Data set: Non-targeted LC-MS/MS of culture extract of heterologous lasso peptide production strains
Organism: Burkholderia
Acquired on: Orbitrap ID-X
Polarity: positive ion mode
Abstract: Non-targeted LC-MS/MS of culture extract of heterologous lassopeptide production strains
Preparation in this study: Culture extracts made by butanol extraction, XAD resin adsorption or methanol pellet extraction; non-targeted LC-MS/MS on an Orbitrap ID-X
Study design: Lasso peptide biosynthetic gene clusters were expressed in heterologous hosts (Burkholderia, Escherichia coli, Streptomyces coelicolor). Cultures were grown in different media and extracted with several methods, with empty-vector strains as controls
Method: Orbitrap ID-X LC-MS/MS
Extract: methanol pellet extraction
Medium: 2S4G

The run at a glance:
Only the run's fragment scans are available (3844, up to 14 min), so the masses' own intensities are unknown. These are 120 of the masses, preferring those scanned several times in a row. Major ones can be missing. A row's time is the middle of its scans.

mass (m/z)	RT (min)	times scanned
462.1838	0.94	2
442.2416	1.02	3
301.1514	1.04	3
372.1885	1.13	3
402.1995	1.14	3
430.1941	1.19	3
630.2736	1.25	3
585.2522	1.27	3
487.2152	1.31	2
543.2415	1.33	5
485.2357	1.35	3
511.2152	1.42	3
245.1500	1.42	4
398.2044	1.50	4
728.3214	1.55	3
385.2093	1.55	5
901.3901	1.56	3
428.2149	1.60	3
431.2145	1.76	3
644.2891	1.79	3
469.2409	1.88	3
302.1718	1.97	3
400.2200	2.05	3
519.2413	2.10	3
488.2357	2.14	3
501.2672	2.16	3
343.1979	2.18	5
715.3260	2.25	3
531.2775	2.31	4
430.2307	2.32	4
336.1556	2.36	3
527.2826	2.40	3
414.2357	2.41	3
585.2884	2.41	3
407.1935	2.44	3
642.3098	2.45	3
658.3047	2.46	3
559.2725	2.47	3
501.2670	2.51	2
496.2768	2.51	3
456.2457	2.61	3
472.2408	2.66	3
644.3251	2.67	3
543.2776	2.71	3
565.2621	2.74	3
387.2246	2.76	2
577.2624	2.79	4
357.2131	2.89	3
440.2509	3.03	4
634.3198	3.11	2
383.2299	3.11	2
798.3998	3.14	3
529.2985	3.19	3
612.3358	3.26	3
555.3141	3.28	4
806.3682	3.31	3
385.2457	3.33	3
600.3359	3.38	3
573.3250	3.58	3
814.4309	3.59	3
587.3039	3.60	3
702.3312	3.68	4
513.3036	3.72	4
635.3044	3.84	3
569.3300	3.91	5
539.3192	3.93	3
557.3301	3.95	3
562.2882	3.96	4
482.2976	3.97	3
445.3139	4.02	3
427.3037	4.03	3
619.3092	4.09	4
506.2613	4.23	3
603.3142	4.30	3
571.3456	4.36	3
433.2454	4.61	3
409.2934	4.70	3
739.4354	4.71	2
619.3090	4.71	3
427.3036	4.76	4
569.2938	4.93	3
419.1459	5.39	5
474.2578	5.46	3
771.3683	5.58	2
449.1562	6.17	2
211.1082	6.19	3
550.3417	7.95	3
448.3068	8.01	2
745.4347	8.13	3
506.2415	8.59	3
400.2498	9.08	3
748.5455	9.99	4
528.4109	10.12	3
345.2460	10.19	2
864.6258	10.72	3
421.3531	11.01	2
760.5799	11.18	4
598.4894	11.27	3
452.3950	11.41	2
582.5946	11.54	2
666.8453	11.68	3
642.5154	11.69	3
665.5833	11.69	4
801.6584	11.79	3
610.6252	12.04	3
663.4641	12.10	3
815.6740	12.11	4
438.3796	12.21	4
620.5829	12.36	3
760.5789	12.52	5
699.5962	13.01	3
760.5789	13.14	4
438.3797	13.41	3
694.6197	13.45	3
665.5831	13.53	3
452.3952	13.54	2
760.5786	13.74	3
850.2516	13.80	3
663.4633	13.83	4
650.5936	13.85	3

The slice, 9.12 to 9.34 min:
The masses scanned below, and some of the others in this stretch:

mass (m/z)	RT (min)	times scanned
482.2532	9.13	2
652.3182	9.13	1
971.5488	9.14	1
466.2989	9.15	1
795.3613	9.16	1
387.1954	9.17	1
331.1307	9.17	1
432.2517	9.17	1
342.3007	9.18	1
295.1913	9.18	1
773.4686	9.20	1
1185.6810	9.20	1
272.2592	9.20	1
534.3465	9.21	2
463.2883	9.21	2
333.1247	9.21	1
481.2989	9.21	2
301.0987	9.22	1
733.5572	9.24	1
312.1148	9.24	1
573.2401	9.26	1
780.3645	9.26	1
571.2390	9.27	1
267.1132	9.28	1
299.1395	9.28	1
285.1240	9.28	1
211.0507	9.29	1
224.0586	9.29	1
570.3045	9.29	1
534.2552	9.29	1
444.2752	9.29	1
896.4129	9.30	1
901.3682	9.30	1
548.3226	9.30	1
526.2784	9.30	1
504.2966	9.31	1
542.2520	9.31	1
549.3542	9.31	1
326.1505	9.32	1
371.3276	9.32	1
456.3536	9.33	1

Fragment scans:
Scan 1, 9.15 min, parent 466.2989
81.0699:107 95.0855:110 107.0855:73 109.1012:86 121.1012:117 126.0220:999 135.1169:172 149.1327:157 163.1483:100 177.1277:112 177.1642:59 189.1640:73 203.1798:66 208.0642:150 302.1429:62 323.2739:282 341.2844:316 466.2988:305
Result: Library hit: Taurolithocholic acid; C26H45NO5S; [M+H-H2O]+; CC(CCC(=O)NCCS(=O)(=O)O)C1CCC2C3CCC4CC(O)CCC4(C)C3CCC12C. No standard was run, so an isomer is possible. (Steroids and steroid derivatives).
Assigned peaks: 81.0699 C6H9+ | 95.0855 C7H11+ | 107.0855 C8H11+ | 109.1012 C8H13+ | 121.1012 C9H13+ | 126.0220 C2H8NO3S+ | 135.1169 C10H15+ | 149.1327 C11H17+ | 163.1483 C12H19+ | 177.1277 C12H17O+ | 177.1642 C13H21+ | 189.1640 C14H21+ | 203.1798 C15H23+ | 208.0642 C7H14NO4S+ (*C(C)CCC(=O)NCCS(=O)(=O)O) | 302.1429 C14H24NO4S+ | 323.2739 C24H35+ | 341.2844 C24H37O+ | 466.2988 C26H44NO4S+ (precursor)

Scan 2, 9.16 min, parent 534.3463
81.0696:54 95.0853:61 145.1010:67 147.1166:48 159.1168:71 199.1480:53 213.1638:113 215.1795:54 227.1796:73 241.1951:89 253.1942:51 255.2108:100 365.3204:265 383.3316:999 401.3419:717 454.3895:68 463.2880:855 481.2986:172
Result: Likely formula C27H48O7S ([M+NH4]+, ion C27H52NO7S+).

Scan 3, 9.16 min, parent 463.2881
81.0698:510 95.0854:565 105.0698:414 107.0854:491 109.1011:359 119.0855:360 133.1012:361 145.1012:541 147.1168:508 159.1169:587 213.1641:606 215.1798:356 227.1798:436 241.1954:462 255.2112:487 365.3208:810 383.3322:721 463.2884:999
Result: Likely formula C27H46O6S ([M+H-2H2O]+, ion C27H43O4S+). Confidence 0.90. Likely class: Steroids and steroid derivatives.
Assigned peaks: 81.0698 C6H9+ | 95.0854 C7H11+ | 105.0698 C8H9+ | 107.0854 C8H11+ | 109.1011 C8H13+ | 119.0855 C9H11+ | 133.1012 C10H13+ | 145.1012 C11H13+ | 147.1168 C11H15+ | 159.1169 C12H15+ | 213.1641 C16H21+ | 215.1798 C16H23+ | 227.1798 C17H23+ | 241.1954 C18H25+ | 255.2112 C19H27+ | 365.3208 C27H41+ | 383.3322 C27H43O+ | 463.2884 C27H43O4S+ (precursor)

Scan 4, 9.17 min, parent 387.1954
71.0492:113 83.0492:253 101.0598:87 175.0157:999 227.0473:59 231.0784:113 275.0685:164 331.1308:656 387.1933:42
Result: Fragments with one fitting formula: 101.0598 C5H9O2+, 83.0492 C5H7O+, 71.0492 C4H7O+.

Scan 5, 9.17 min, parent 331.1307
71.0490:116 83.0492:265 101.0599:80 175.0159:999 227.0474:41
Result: Tentative formulas, best first: C15H24O6P+, score 0.54; C20H20NaO3+, score 0.23. Top candidate: [M+H]+ of C15H23O6P. Assuming C15H24O6P+: fragment formulas: 227.0474 C10H12O4P+, 175.0159 C6H8O4P+, 101.0599 C5H9O2+, 83.0492 C5H7O+, 71.0490 C4H7O+.

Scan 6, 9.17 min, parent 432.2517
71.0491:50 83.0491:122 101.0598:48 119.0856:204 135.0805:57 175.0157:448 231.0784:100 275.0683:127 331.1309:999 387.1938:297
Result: Tentative formulas, best first: C21H39NO6P+, score 0.44. Precursor loses C2H7N to 387.1938. Fragments with one fitting formula: 135.0805 C9H11O+, 119.0856 C9H11+, 83.0491 C5H7O+, 71.0491 C4H7O+.

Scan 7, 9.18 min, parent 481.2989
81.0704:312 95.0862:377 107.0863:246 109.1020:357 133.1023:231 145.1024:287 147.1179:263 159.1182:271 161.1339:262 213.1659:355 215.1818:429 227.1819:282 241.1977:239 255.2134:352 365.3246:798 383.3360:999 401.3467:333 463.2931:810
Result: Elutes with scan 2, and together they fit one molecule, C27H48O7S, as [M+NH4]+ there and [M+H-2H2O]+ here. The ion is then C27H45O5S+.

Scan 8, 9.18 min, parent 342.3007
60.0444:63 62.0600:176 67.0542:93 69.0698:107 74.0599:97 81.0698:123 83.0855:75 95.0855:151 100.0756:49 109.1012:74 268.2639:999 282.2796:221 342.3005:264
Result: Composition C20H40NO3+; not identified further. Confidence 1.00.
Assigned peaks: 60.0444 C2H6NO+ | 62.0600 C2H8NO+ | 67.0542 C5H7+ | 69.0698 C5H9+ | 74.0599 C3H8NO+ | 81.0698 C6H9+ | 83.0855 C6H11+ | 95.0855 C7H11+ | 100.0756 C5H10NO+ | 109.1012 C8H13+ | 268.2639 C17H34NO+ | 282.2796 C18H36NO+ | 342.3005 C20H40NO3+ (precursor)

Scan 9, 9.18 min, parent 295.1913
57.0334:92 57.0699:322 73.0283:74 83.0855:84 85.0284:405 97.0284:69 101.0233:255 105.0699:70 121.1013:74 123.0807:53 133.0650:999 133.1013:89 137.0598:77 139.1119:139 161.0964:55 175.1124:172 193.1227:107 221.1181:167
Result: Composition C17H27O4+; not identified further. Confidence 0.99.
Assigned peaks: 57.0334 C3H5O+ | 57.0699 C4H9+ | 73.0283 C3H5O2+ | 83.0855 C6H11+ | 85.0284 C4H5O2+ | 97.0284 C5H5O2+ | 101.0233 C4H5O3+ | 105.0699 C8H9+ | 121.1013 C9H13+ | 123.0807 C8H11O+ | 133.0650 C9H9O+ | 133.1013 C10H13+ | 137.0598 C8H9O2+ | 139.1119 C9H15O+ | 161.0964 C11H13O+ | 175.1124 C12H15O+ | 193.1227 C12H17O2+ | 221.1181 C13H17O3+

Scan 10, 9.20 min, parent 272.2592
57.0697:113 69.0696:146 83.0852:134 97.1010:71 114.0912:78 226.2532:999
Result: Likely formula C16H33NO2 ([M+H]+, ion C16H34NO2+). Confidence 0.96. Likely class: Carboxylic acids and derivatives.
Assigned peaks: 57.0697 C4H9+ | 69.0696 C5H9+ | 83.0852 C6H11+ | 97.1010 C7H13+ | 114.0912 C6H12NO+ | 226.2532 C15H32N+
Ranked candidates for C16H33NO2 [M+H]+: 52% 2-aminohexadecanoic acid, CCCCCCCCCCCCCCC(N)C(=O)O | 48% something else

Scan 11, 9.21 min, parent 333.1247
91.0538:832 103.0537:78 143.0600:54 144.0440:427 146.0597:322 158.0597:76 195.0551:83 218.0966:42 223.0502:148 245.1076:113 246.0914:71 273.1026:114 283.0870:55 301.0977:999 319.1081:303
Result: Tentative formulas, best first: C20H17N2O3+, score 0.23. Precursor loses CH4O to 301.0977, C2H4O2 to 273.1026. Fragments with one fitting formula: 143.0600 C9H7N2+, 103.0537 C8H7+, 91.0538 C7H7+. Often a marker: 91.0538 (benzyl or tropylium); isomers are possible.

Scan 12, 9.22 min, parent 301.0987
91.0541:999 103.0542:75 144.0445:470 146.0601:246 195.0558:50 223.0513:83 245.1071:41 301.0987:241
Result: Tentative formulas, best first: C16H14FN2O3+, score 0.87; C19H13N2O2+, score 0.11. Assuming C16H14FN2O3+: peaks explained: 223.0513 C10H8FN2O3+, 146.0601 C9H8NO+, 144.0445 C9H6NO+, 103.0542 C8H7+, 91.0541 C7H7+.

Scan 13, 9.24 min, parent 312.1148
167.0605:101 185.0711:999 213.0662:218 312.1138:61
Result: Likely formula C20H13N3O ([M+H]+, ion C20H14N3O+). Confidence 0.99.
Assigned peaks: 167.0605 C11H7N2+ | 185.0711 C11H9N2O+ | 312.1138 C20H14N3O+ (precursor)
Ranked candidates for C20H13N3O [M+H]+: 16% (1H-Indol-3-yl)(9H-pyrido[3,4-b]indol-1-yl)methanone, O=C(c1c[nH]c2ccccc12)c1nccc2c1[nH]c1ccccc12 | 10% Marinoquinoline F, O=C(c1c[nH]c2ccccc12)c1nc2ccccc2c2cc[nH]c12 | 74% something else

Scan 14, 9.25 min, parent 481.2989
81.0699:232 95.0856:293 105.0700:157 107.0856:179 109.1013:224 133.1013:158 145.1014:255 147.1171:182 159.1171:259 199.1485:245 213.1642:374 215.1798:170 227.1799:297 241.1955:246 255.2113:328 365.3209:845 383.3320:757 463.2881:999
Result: Elutes with scan 2, and the two masses fit one molecule, C27H48O7S, as [M+NH4]+ there and [M+H-2H2O]+ here. So this ion is probably C27H45O5S+.
Assigned peaks: 105.0700 C8H9+ | 107.0856 C8H11+ | 109.1013 C8H13+ | 133.1013 C10H13+ | 145.1014 C11H13+ | 147.1171 C11H15+ | 159.1171 C12H15+ | 199.1485 C15H19+ | 213.1642 C16H21+ | 215.1798 C16H23+ | 227.1799 C17H23+ | 241.1955 C18H25+ | 255.2113 C19H27+ | 383.3320 C27H43O+ | 463.2881 C27H43O4S+

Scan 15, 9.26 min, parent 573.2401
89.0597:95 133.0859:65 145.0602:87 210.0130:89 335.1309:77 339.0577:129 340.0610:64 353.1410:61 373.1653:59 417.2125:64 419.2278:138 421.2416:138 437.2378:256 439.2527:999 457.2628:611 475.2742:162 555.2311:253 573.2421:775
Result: Fragments with one fitting formula: 145.0602 C5H9N2O3+, 133.0859 C6H13O3+, 89.0597 C4H9O2+.

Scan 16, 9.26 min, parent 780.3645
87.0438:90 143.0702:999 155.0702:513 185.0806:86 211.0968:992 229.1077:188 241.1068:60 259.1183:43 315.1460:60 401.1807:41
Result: Fragments with one fitting formula: 155.0702 C8H11O3+, 143.0702 C7H11O3+, 87.0438 C4H7O2+.

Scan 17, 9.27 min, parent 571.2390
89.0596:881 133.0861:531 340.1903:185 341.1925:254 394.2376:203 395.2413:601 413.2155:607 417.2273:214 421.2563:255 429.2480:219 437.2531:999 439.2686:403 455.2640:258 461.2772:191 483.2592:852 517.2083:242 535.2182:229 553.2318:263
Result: Precursor loses 2 H2O to 535.2182. Fragments with one fitting formula: 133.0861 C6H13O3+, 89.0596 C4H9O2+. Often a marker: 133.0861 (polyethylene glycol unit), 89.0596 (polyethylene glycol unit); isomers are possible.

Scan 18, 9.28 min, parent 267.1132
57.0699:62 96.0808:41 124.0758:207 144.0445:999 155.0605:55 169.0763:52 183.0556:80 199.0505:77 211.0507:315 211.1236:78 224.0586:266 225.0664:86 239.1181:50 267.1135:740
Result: Composition C16H15N2O2+; not identified further. Confidence 1.00.
Assigned peaks: 57.0699 C4H9+ | 96.0808 C6H10N+ | 124.0758 C7H10NO+ | 144.0445 C9H6NO+ | 155.0605 C10H7N2+ | 169.0763 C11H9N2+ | 183.0556 C11H7N2O+ | 199.0505 C11H7N2O2+ | 211.0507 C12H7N2O2+ | 211.1236 C14H15N2+ | 224.0586 C13H8N2O2+• | 225.0664 C13H9N2O2+ | 239.1181 C15H15N2O+ | 267.1135 C16H15N2O2+ (precursor)

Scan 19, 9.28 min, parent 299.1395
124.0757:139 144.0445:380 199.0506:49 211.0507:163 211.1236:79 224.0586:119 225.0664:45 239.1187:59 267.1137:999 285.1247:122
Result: [M+H]+ of C17H18N2O3; best candidate, uncertain: COC(=O)c1nc(CC(C)C)oc1-c1c[nH]c2ccccc12. Confidence 0.59. Likely class: Indoles and derivatives.
Assigned peaks: 124.0757 C7H10NO+ | 144.0445 C9H6NO+ | 199.0506 C11H7N2O2+ | 211.0507 C12H7N2O2+ | 211.1236 C14H15N2+ | 224.0586 C13H8N2O2+• | 225.0664 C13H9N2O2+ | 239.1187 C15H15N2O+ | 267.1137 C16H15N2O2+
Ranked candidates for C17H18N2O3 [M+H]+: 59% COC(=O)c1nc(CC(C)C)oc1-c1c[nH]c2ccccc12 | 41% something else

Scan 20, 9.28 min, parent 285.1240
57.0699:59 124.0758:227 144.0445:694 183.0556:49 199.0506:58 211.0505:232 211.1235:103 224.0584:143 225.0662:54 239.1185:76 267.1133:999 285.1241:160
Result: [M+H]+ of C16H16N2O3; a weak lead is CC(C)Cc1nc(C(=O)O)c(-c2c[nH]c3ccccc23)o1 or something close to it. Confidence 0.51. Likely class: Indoles and derivatives.
Assigned peaks: 57.0699 C4H9+ | 124.0758 C7H10NO+ | 144.0445 C9H6NO+ | 183.0556 C11H7N2O+ | 199.0506 C11H7N2O2+ | 211.0505 C12H7N2O2+ | 211.1235 C14H15N2+ | 224.0584 C13H8N2O2+• | 225.0662 C13H9N2O2+ | 239.1185 C15H15N2O+ | 267.1133 C16H15N2O2+ | 285.1241 C16H17N2O3+ (precursor)
Ranked candidates for C16H16N2O3 [M+H]+: 39% CC(C)Cc1nc(C(=O)O)c(-c2c[nH]c3ccccc23)o1 | 3% 2-butyl-5-indol-1-yl-1,3-oxazole-4-carboxylic acid, CCCCc1nc(C(=O)O)c(-n2ccc3ccccc32)o1 | 58% something else

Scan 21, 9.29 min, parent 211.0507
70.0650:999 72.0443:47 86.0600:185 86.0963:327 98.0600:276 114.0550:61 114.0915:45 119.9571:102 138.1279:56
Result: Unassigned.

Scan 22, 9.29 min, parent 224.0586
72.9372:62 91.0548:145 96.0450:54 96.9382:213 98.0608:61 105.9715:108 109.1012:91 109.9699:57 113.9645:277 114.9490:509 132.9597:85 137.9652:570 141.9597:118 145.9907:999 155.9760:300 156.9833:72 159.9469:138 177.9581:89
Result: Fragments with one fitting formula: 96.0450 C5H6NO+, 91.0548 C7H7+.

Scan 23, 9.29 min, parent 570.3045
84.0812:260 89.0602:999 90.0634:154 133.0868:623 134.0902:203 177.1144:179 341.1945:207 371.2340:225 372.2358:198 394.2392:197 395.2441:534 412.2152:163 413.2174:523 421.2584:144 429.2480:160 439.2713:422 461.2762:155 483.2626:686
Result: Likely formula C30H45NO8 ([M+Na]+, ion C30H45NNaO8+). This ion alone may not settle the call. Confidence 0.71.
Assigned peaks: 84.0812 C5H10N+ | 371.2340 C25H32NaO+ | 372.2358 C17H35NNaO6+ | 394.2392 C25H32NO3+ | 395.2441 C22H35O6+ | 413.2174 C21H33O8+ | 421.2584 C24H37O6+ | 429.2480 C22H37O8+ | 439.2713 C27H37NO4+• | 483.2626 C28H37NO6+•

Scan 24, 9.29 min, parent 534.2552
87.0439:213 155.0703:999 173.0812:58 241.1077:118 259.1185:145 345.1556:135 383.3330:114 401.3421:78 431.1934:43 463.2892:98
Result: [M+NH4]+ of C24H36O12; best candidate, uncertain: CC1CC(=O)OC(C)CC(=O)OC(C)CC(=O)OC(C)CC(=O)OC(C)CC(=O)OC(C)CC(=O)O1. Confidence 0.59.
Assigned peaks: 87.0439 C4H7O2+ | 155.0703 C8H11O3+ | 173.0812 C8H13O4+ | 241.1077 C12H17O5+ | 259.1185 C12H19O6+ | 345.1556 C16H25O8+
Ranked candidates for C24H36O12 [M+NH4]+: 59% CC1CC(=O)OC(C)CC(=O)OC(C)CC(=O)OC(C)CC(=O)OC(C)CC(=O)OC(C)CC(=O)O1 | 9% CCC1OC(=O)C(CC)OC(=O)C(CC)OC(=O)C(CC)OC(=O)C(CC)OC(=O)C(CC)OC1=O | 32% something else

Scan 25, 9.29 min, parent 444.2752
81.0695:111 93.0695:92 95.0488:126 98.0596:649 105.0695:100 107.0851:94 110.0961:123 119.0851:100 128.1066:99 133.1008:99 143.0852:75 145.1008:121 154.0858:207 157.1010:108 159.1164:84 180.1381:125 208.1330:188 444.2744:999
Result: Composition C26H38NO5+; not identified further. Confidence 0.99.
Assigned peaks: 81.0695 C6H9+ | 93.0695 C7H9+ | 95.0488 C6H7O+ | 98.0596 C5H8NO+ | 105.0695 C8H9+ | 107.0851 C8H11+ | 110.0961 C7H12N+ | 119.0851 C9H11+ | 128.1066 C7H14NO+ | 133.1008 C10H13+ | 143.0852 C11H11+ | 145.1008 C11H13+ | 154.0858 C8H12NO2+ | 157.1010 C12H13+ | 159.1164 C12H15+ | 180.1381 C11H18NO+ | 208.1330 C12H18NO2+ | 444.2744 C26H38NO5+ (precursor)

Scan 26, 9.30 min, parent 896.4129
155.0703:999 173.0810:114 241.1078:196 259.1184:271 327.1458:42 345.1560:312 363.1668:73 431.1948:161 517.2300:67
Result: Composition C40H66NO21+; not identified further. Confidence 0.91. Likely class: Carboxylic acids and derivatives.
Assigned peaks: 155.0703 C8H11O3+ | 173.0810 C8H13O4+ | 241.1078 C12H17O5+ | 259.1184 C12H19O6+ | 345.1560 C19H23NO5+• | 431.1948 C23H29NO7+• | 517.2300 C24H37O12+

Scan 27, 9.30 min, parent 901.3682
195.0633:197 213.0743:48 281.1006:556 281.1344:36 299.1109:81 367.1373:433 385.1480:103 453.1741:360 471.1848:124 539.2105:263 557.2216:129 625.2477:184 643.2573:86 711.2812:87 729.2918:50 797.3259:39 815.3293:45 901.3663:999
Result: [M+Na]+ of C40H62O21, probably CC(O)CC(=O)OC(C)CC(=O)OC(C)CC(=O)OC(C)CC(=O)OC(C)CC(=O)OC(C)CC(=O)OC(C)CC(=O)OC(C)CC(=O)OC(C)CC(=O)OC(C)CC(=O)O. Confidence 0.76. Likely class: Carboxylic acids and derivatives.
Assigned peaks: 195.0633 C8H12NaO4+ | 213.0743 C8H14NaO5+ | 281.1006 C12H18NaO6+ | 299.1109 C12H20NaO7+ | 367.1373 C16H24NaO8+ | 711.2812 C32H48NaO16+ | 729.2918 C32H50NaO17+ | 797.3259 C38H53O18+ | 815.3293 C36H56NaO19+ | 901.3663 C40H62NaO21+ (precursor)
Ranked candidates for C40H62O21 [M+Na]+: 76% CC(O)CC(=O)OC(C)CC(=O)OC(C)CC(=O)OC(C)CC(=O)OC(C)CC(=O)OC(C)CC(=O)OC(C)CC(=O)OC(C)CC(=O)OC(C)CC(=O)OC(C)CC(=O)O | 24% something else

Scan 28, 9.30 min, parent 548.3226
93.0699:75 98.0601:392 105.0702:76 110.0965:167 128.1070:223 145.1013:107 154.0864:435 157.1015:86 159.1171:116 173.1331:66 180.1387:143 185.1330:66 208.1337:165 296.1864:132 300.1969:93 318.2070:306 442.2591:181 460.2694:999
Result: Appears at about the same time as scan 23, and together they fit one molecule, C30H45NO8, as [M+Na]+ there and [M+H]+ here. That would make the ion C30H46NO8+.
Assigned peaks: 93.0699 C7H9+ | 98.0601 C5H8NO+ | 105.0702 C8H9+ | 110.0965 C7H12N+ | 128.1070 C7H14NO+ | 145.1013 C11H13+ | 154.0864 C8H12NO2+ | 157.1015 C12H13+ | 159.1171 C12H15+ | 173.1331 C13H17+ | 180.1387 C11H18NO+ | 185.1330 C14H17+ | 208.1337 C12H18NO2+ | 296.1864 C16H26NO4+ | 300.1969 C19H26NO2+ | 318.2070 C19H28NO3+ | 442.2591 C26H36NO5+ | 460.2694 C26H38NO6+
Ranked candidates: 7% Spliceostatin I, CCOCC1(O)CC(C=CC(C)=CCC2OC(C)C(NC(=O)C=CC(C)OC(C)=O)CC2C)OC(CC(=O)O)C1 as [M+H-H2O]+ | 4% CC(C=CC1CC2(CO2)CC(CC(=O)O)O1)=CCC1OC(C)C(NC(=O)C=CC(C)OC(=O)C(C)C)CC1C as [M+H]+ (in silico) | 89% something else

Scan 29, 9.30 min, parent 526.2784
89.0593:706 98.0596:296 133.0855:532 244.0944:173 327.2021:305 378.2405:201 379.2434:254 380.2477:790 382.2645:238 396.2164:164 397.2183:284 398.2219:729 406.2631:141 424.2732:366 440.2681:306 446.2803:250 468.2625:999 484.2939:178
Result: Ion formula probably C28H41NNaO7+. This scan alone may not settle the call. Confidence 0.82.
Assigned peaks: 98.0596 C5H8NO+ | 244.0944 C12H15NNaO3+ | 378.2405 C23H33NNaO2+ | 396.2164 C24H30NO4+ | 397.2183 C19H34NaO7+
Ranked candidates for C28H41NO7 [M+Na]+: 14% CC(=O)OC(C)C=CC(=O)NC1CC(C)C(CC=C(C)C=CC2CC3(CO3)CC(CC=O)O2)OC1C | 14% Spliceostatin B, C=C1CC(C=CC(C)=CCC2OC(C)C(NC(=O)C=CC(C)OC(C)=O)CC2C)OC(CC(=O)O)C1 | 13% CC(=O)OC(C)C=CC(=O)NC1CC(C)C(CC=C(C)C=CC2OC3(CC3)CC3(CO3)C2O)OC1C | 59% something else

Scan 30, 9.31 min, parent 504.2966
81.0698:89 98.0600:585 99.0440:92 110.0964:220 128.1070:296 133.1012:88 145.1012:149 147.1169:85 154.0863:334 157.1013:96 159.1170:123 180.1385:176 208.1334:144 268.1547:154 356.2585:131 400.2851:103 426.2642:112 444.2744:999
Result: Likely formula C28H41NO7 ([M+H]+, ion C28H42NO7+). Confidence 0.75.
Assigned peaks: 81.0698 C6H9+ | 98.0600 C5H8NO+ | 99.0440 C5H7O2+ | 110.0964 C7H12N+ | 128.1070 C7H14NO+ | 133.1012 C10H13+ | 145.1012 C11H13+ | 147.1169 C11H15+ | 154.0863 C8H12NO2+ | 157.1013 C12H13+ | 159.1170 C12H15+ | 180.1385 C11H18NO+ | 208.1334 C12H18NO2+ | 268.1547 C14H22NO4+ | 356.2585 C23H34NO2+ | 400.2851 C25H38NO3+ | 426.2642 C26H36NO4+ | 444.2744 C26H38NO5+
Ranked candidates: 18% CC(=O)OC(C)C=CC(=O)NC1CC(C)C(CC=C(C)C=CC2OC3(CC3)CC3(CO3)C2O)OC1C as [M+H]+ | 9% Spliceostatin B, C=C1CC(C=CC(C)=CCC2OC(C)C(NC(=O)C=CC(C)OC(C)=O)CC2C)OC(CC(=O)O)C1 as [M+H]+ | 3% COC1(C)CC2(CO2)C(O)C(C=CC(C)=CCC2OC(C)C(NC(=O)C=CC(C)OC(C)=O)CC2C)O1 as [M+H-H2O]+ | 70% something else

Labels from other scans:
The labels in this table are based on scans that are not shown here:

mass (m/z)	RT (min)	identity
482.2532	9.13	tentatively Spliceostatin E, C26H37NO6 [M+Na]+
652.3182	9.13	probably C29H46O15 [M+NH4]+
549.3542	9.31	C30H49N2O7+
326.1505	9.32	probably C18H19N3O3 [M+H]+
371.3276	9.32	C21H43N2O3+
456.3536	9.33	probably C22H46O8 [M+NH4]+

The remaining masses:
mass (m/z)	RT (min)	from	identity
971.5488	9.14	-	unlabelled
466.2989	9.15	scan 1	putatively Taurolithocholic acid, C26H45NO5S [M+H-H2O]+
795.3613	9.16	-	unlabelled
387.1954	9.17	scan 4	unlabelled
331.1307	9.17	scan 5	unlabelled
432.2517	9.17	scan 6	unlabelled
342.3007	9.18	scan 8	C20H40NO3+
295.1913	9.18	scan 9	C17H27O4+
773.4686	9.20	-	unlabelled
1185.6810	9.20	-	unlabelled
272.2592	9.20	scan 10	probably C16H33NO2 [M+H]+
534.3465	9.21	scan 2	probably C27H48O7S [M+NH4]+
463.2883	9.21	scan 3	probably C27H46O6S [M+H-2H2O]+
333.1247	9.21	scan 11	unlabelled
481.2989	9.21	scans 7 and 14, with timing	probably [M+H-2H2O]+ of the molecule that gives 534.3465 (C27H48O7S)
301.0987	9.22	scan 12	unlabelled
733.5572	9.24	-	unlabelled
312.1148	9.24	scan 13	probably C20H13N3O [M+H]+
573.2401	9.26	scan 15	unlabelled
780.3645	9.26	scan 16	unlabelled
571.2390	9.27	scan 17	unlabelled
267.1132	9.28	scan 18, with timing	probably [M+H-H2O]+ of the molecule that gives 285.1240 (tentatively CC(C)Cc1nc(C(=O)O)c(-c2c[nH]c3ccccc23)o1 or an isomer)
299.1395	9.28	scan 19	tentatively COC(=O)c1nc(CC(C)C)oc1-c1c[nH]c2ccccc12, C17H18N2O3 [M+H]+
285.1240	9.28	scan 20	tentatively CC(C)Cc1nc(C(=O)O)c(-c2c[nH]c3ccccc23)o1 or an isomer, C16H16N2O3 [M+H]+
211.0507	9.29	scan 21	unlabelled
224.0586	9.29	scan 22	unlabelled
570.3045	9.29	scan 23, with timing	probably [M+Na]+ of the molecule that gives 548.3226 (C30H45NO8)
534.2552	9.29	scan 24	tentatively CC1CC(=O)OC(C)CC(=O)OC(C)CC(=O)OC(C)CC(=O)OC(C)CC(=O)OC(C)CC(=O)O1, C24H36O12 [M+NH4]+, usually a lab contaminant
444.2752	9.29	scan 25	C26H38NO5+
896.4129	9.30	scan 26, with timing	probably [M+NH4]+ of the molecule that gives 901.3682 (C40H62O21)
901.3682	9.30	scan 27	likely CC(O)CC(=O)OC(C)CC(=O)OC(C)CC(=O)OC(C)CC(=O)OC(C)CC(=O)OC(C)CC(=O)OC(C)CC(=O)OC(C)CC(=O)OC(C)CC(=O)OC(C)CC(=O)O, C40H62O21 [M+Na]+
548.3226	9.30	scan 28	probably C30H45NO8 [M+H]+
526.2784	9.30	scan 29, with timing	probably [M+Na]+ of the molecule that gives 504.2966 (C28H41NO7)
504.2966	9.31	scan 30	probably C28H41NO7 [M+H]+
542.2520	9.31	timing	probably [M+K]+ of the molecule that gives 504.2966 (C28H41NO7)

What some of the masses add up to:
- At 9.21 min, 2 masses probably come from one molecule, C27H48O7S: 534.3465 [M+NH4]+ and 481.2989 [M+H-2H2O]+.
- At 9.28 min, 2 masses probably come from one molecule, tentatively CC(C)Cc1nc(C(=O)O)c(-c2c[nH]c3ccccc23)o1 or an isomer (C16H16N2O3): 285.1240 [M+H]+ and 267.1132 [M+H-H2O]+.
- At 9.30 min, 2 masses probably come from one molecule, likely CC(O)CC(=O)OC(C)CC(=O)OC(C)CC(=O)OC(C)CC(=O)OC(C)CC(=O)OC(C)CC(=O)OC(C)CC(=O)OC(C)CC(=O)OC(C)CC(=O)OC(C)CC(=O)O (C40H62O21): 901.3682 [M+Na]+ and 896.4129 [M+NH4]+.
- At 9.30 min, 2 masses probably come from one molecule, C30H45NO8: 548.3226 [M+H]+ and 570.3045 [M+Na]+.
- At 9.31 min, 3 masses probably come from one molecule, C28H41NO7: 504.2966 [M+H]+, 526.2784 [M+Na]+ and 542.2520 [M+K]+.